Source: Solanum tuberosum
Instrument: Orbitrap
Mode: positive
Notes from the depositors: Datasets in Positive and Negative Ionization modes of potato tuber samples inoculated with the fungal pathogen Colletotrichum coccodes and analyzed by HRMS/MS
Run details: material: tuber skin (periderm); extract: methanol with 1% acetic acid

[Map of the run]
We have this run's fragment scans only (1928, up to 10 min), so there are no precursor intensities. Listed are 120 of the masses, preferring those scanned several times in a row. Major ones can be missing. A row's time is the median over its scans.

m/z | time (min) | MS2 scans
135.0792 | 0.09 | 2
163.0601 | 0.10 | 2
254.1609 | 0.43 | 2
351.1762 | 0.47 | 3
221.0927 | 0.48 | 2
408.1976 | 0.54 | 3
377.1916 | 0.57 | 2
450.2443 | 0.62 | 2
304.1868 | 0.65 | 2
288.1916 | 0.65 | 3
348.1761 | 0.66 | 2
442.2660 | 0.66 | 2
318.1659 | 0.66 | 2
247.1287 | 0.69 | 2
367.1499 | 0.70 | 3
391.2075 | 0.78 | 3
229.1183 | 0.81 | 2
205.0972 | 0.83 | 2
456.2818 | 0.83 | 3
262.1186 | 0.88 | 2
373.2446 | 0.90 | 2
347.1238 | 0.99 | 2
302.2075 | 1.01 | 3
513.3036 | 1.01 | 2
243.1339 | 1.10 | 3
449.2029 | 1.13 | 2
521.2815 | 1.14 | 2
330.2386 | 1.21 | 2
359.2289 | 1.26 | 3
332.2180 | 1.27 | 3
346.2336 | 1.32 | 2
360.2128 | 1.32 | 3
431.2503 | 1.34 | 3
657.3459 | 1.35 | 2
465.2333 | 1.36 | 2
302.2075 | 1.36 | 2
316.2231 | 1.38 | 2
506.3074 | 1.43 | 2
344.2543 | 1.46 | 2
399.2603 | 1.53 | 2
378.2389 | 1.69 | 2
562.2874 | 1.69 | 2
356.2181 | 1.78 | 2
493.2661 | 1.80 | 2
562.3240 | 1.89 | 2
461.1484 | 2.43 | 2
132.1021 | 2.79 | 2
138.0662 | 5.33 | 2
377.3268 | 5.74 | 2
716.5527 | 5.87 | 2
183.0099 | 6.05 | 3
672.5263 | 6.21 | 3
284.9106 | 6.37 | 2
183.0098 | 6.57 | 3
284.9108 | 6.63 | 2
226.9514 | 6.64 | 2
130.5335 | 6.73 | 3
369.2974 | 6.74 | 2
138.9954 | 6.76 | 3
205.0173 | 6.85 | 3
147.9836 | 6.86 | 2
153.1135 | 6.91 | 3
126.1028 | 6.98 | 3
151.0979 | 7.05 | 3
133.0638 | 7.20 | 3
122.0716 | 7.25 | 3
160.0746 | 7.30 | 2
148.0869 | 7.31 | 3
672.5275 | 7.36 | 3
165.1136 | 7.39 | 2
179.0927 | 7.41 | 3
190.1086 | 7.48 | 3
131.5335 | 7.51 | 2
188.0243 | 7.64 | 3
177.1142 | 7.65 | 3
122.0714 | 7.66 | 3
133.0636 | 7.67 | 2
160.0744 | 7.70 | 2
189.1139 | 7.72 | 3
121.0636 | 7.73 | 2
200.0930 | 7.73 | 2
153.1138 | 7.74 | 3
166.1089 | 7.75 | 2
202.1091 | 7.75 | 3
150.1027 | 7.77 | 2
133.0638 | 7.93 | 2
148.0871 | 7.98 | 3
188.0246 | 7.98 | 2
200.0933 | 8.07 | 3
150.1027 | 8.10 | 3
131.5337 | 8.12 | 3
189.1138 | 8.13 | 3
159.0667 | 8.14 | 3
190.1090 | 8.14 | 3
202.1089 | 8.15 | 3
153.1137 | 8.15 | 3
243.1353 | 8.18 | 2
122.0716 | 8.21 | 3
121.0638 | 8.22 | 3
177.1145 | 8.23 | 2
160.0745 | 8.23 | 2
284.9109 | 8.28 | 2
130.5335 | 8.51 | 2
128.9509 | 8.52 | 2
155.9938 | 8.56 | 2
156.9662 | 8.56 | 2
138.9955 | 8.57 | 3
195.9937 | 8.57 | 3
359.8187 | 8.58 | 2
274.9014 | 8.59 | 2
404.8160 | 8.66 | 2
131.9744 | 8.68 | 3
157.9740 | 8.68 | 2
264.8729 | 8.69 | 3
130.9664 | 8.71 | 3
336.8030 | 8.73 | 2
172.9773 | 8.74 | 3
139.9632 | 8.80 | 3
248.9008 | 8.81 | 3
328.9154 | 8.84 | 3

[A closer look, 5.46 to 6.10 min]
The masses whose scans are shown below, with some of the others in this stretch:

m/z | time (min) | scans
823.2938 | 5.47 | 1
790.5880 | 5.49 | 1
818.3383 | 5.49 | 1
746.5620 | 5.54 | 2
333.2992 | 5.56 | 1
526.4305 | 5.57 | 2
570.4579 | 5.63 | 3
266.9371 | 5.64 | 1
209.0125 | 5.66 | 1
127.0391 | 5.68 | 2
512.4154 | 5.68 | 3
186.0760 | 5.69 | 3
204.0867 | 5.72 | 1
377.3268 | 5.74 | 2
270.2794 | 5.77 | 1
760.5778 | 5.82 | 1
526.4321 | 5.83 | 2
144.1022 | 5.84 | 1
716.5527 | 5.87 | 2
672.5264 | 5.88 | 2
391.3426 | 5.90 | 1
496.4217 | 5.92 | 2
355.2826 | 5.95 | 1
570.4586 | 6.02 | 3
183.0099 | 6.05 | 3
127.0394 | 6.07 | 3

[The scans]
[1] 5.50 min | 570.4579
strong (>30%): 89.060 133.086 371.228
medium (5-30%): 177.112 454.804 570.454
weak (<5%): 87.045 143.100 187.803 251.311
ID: C29H64NO9+; most likely C29H60O9 as [M+NH4]+. No structure assigned.
Ranked candidates for C29H60O9 [M+NH4]+:
  0.26 CCCCCCCCCCCC(C)OCCOCCOCCOCCOCCOCCOCCOCCO
  0.14 CCCCCCCCCCCCCOCCOCCOCCOCCOCCOCCOCCOCCO
  0.04 CCCCCCCCCCC(CC)OCCOCCOCCOCCOCCOCCOCCOCCO (in silico)
  0.03 CCCCCCC(CCCCCC)OCCOCCOCCOCCOCCOCCOCCOCCO (in silico)
  0.53 other

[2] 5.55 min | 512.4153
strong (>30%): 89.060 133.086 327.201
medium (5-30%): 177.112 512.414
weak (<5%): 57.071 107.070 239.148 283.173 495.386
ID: Assigned product ions: 327.201 C14H31O8+, 177.112 C8H17O4+, 133.086 C6H13O3+, 89.060 C4H9O2+. C26H58NO8+; most likely C26H54O8 as [M+NH4]+. No structure assigned.

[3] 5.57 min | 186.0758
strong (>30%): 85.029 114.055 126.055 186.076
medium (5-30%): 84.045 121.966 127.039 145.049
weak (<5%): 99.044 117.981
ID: Assigned product ions: 126.055 C6H8NO2+, 114.055 C5H8NO2+, 85.029 C4H5O2+. Composition C8H12NO4+; not identified further.

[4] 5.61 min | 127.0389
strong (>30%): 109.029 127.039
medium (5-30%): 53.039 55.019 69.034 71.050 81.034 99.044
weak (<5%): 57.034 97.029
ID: Assigned product ions: 109.029 C6H5O2+, 81.034 C5H5O+. Composition C6H7O3+; not identified further.

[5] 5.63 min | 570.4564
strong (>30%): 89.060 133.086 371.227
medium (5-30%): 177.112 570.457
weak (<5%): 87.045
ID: C29H64NO9+; most likely C29H60O9 as [M+NH4]+. No structure assigned.
Ranked candidates for C29H60O9 [M+NH4]+:
  0.26 CCCCCCCCCCCC(C)OCCOCCOCCOCCOCCOCCOCCOCCO
  0.14 CCCCCCCCCCCCCOCCOCCOCCOCCOCCOCCOCCOCCO
  0.04 CCCCCCCCCCC(CC)OCCOCCOCCOCCOCCOCCOCCOCCO (in silico)
  0.03 CCCCCCC(CCCCCC)OCCOCCOCCOCCOCCOCCOCCOCCO (in silico)
  0.53 other

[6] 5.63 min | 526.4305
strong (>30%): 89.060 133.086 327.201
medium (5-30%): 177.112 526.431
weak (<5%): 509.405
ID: C27H60NO8+; most likely C27H56O8 as [M+NH4]+. No structure assigned.
Ranked candidates for C27H56O8 [M+NH4]+:
  0.19 CCCCCCCCCCCCCOCCOCCOCCOCCOCCOCCOCCO
  0.10 CCCCCCCCCCCC(C)OCCOCCOCCOCCOCCOCCOCCO (in silico)
  0.71 other

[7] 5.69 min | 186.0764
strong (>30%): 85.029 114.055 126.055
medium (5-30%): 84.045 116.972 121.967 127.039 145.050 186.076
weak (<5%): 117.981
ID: Peaks explained: 126.055 C6H8NO2+, 114.055 C5H8NO2+, 85.029 C4H5O2+. Composition C8H12NO4+; not identified further.

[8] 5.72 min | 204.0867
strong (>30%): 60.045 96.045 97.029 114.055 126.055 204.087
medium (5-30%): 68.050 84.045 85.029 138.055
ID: Assigned product ions: 126.055 C6H8NO2+, 114.055 C5H8NO2+, 97.029 C5H5O2+, 96.045 C5H6NO+, 84.045 C4H6NO+, 60.045 C2H6NO+. Composition C8H14NO5+; not identified further.

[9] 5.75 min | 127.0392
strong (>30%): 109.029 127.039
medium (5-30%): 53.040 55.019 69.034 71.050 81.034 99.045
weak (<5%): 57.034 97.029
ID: Peaks explained: 109.029 C6H5O2+, 99.045 C5H7O2+, 81.034 C5H5O+, 69.034 C4H5O+. Composition C6H7O3+; not identified further.

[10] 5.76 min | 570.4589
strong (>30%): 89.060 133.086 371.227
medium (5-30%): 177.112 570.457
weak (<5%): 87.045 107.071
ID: Fragment formulas: 371.227 C16H35O9+, 133.086 C6H13O3+, 89.060 C4H9O2+. C29H64NO9+; most likely C29H60O9 as [M+NH4]+. No structure assigned. Class: Organooxygen compounds.
Ranked candidates for C29H60O9 [M+NH4]+:
  0.26 CCCCCCCCCCCC(C)OCCOCCOCCOCCOCCOCCOCCOCCO
  0.14 CCCCCCCCCCCCCOCCOCCOCCOCCOCCOCCOCCOCCO
  0.04 CCCCCCCCCCC(CC)OCCOCCOCCOCCOCCOCCOCCOCCO (in silico)
  0.03 CCCCCCC(CCCCCC)OCCOCCOCCOCCOCCOCCOCCOCCO (in silico)
  0.53 other

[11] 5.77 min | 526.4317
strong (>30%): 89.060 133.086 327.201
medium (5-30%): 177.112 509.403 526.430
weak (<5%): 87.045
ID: C27H60NO8+; most likely C27H56O8 as [M+NH4]+. No structure assigned.
Ranked candidates for C27H56O8 [M+NH4]+:
  0.19 CCCCCCCCCCCCCOCCOCCOCCOCCOCCOCCOCCO
  0.10 CCCCCCCCCCCC(C)OCCOCCOCCOCCOCCOCCOCCO (in silico)
  0.71 other

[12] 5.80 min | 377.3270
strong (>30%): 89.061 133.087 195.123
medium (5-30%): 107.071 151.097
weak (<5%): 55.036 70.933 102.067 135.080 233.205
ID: Fragments: 195.123 C8H19O5+, 107.071 C4H11O3+. C21H45O5+; most likely C21H44O5 as [M+H]+. No structure assigned. Class: Organooxygen compounds.
Ranked candidates for C21H44O5 [M+H]+:
  0.40 2-[2-[2-(2-tridecoxyethoxy)ethoxy]ethoxy]ethanol, CCCCCCCCCCCCCOCCOCCOCCOCCO
  0.03 2-[2-[2-[2-(11-methyldodecoxy)ethoxy]ethoxy]ethoxy]ethanol, CC(C)CCCCCCCCCCOCCOCCOCCOCCO
  0.57 other

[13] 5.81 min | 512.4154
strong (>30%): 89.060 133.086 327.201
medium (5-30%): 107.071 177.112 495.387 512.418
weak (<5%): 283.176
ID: C26H58NO8+; most likely C26H54O8 as [M+NH4]+. No structure assigned. Class: Organooxygen compounds.

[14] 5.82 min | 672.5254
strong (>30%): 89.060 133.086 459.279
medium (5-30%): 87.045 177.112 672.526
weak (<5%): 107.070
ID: Fragment formulas: 459.279 C20H43O11+, 177.112 C8H17O4+, 133.086 C6H13O3+, 89.060 C4H9O2+. C34H74NO11+; most likely C34H70O11 as [M+NH4]+. No structure assigned.
Ranked candidates for C34H70O11 [M+NH4]+:
  0.28 CCCCCCCCCCCCCCOCCOCCOCCOCCOCCOCCOCCOCCOCCOCCO
  0.05 CCCCCCCCCCCCC(C)OCCOCCOCCOCCOCCOCCOCCOCCOCCOCCO (in silico)
  0.67 other

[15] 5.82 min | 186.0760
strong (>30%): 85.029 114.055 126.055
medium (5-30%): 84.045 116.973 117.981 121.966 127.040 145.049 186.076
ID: Composition C8H12NO4+; not identified further.

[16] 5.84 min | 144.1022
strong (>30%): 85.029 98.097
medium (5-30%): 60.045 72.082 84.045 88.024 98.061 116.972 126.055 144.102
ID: Assigned product ions: 98.097 C6H12N+, 85.029 C4H5O2+. Composition C7H14NO2+; not identified further.

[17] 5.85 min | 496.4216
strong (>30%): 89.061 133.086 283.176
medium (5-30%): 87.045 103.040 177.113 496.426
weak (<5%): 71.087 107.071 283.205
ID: Assigned product ions: 283.176 C12H27O7+, 103.040 C4H7O3+, 87.045 C4H7O2+. C26H58NO7+; most likely C26H54O7 as [M+NH4]+. No structure assigned.

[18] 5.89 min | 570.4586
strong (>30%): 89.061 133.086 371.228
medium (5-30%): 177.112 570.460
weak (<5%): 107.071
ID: Fragment formulas: 371.228 C16H35O9+, 177.112 C8H17O4+, 133.086 C6H13O3+, 89.061 C4H9O2+. C29H64NO9+; most likely C29H60O9 as [M+NH4]+. No structure assigned.
Ranked candidates for C29H60O9 [M+NH4]+:
  0.26 CCCCCCCCCCCC(C)OCCOCCOCCOCCOCCOCCOCCOCCO
  0.14 CCCCCCCCCCCCCOCCOCCOCCOCCOCCOCCOCCOCCO
  0.04 CCCCCCCCCCC(CC)OCCOCCOCCOCCOCCOCCOCCOCCO (in silico)
  0.03 CCCCCCC(CCCCCC)OCCOCCOCCOCCOCCOCCOCCOCCO (in silico)
  0.53 other

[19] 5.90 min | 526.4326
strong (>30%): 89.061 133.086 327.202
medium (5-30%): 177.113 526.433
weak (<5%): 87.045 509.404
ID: C27H60NO8+; most likely C27H56O8 as [M+NH4]+. No structure assigned.
Ranked candidates for C27H56O8 [M+NH4]+:
  0.19 CCCCCCCCCCCCCOCCOCCOCCOCCOCCOCCOCCO
  0.10 CCCCCCCCCCCC(C)OCCOCCOCCOCCOCCOCCOCCO (in silico)
  0.71 other

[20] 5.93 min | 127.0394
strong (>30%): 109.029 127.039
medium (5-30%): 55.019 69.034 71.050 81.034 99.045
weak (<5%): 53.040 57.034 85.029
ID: Assigned ions: 109.029 C6H5O2+, 81.034 C5H5O+, 71.050 C4H7O+, 69.034 C4H5O+. Composition C6H7O3+; not identified further.

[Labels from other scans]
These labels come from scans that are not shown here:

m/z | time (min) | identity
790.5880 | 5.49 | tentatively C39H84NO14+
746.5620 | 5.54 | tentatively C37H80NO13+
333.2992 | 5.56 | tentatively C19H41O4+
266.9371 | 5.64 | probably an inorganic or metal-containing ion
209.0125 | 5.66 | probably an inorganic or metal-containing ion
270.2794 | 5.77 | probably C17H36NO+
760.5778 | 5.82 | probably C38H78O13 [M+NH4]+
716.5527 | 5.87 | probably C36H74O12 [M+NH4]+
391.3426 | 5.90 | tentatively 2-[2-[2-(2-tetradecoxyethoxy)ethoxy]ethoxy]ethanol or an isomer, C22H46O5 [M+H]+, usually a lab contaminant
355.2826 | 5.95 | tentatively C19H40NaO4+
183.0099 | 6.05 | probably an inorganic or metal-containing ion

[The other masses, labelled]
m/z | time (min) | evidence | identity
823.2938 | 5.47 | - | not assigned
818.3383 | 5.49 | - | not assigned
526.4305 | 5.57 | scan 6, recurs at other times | probably C27H56O8 [M+NH4]+ (perhaps background, or a peak's tail)
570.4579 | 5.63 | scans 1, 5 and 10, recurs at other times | probably C29H60O9 [M+NH4]+ (perhaps background, or a peak's tail)
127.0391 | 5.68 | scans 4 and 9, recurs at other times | C6H7O3+ (perhaps background, or a peak's tail)
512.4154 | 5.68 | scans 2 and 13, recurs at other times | probably C26H54O8 [M+NH4]+ (perhaps background, or a peak's tail)
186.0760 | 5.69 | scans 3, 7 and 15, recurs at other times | C8H12NO4+ (perhaps background, or a peak's tail)
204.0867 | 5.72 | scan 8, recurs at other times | C8H14NO5+ (perhaps background, or a peak's tail)
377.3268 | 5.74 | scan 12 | probably C21H44O5 [M+H]+
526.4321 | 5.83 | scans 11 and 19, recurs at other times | probably C27H56O8 [M+NH4]+ (perhaps background, or a peak's tail)
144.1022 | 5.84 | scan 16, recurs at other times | C7H14NO2+ (perhaps background, or a peak's tail)
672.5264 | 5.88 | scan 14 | probably C34H70O11 [M+NH4]+
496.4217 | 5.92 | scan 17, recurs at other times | probably C26H54O7 [M+NH4]+ (perhaps background, or a peak's tail)
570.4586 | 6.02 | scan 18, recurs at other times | probably C29H60O9 [M+NH4]+ (perhaps background, or a peak's tail)
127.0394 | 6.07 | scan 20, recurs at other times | C6H7O3+ (perhaps background, or a peak's tail)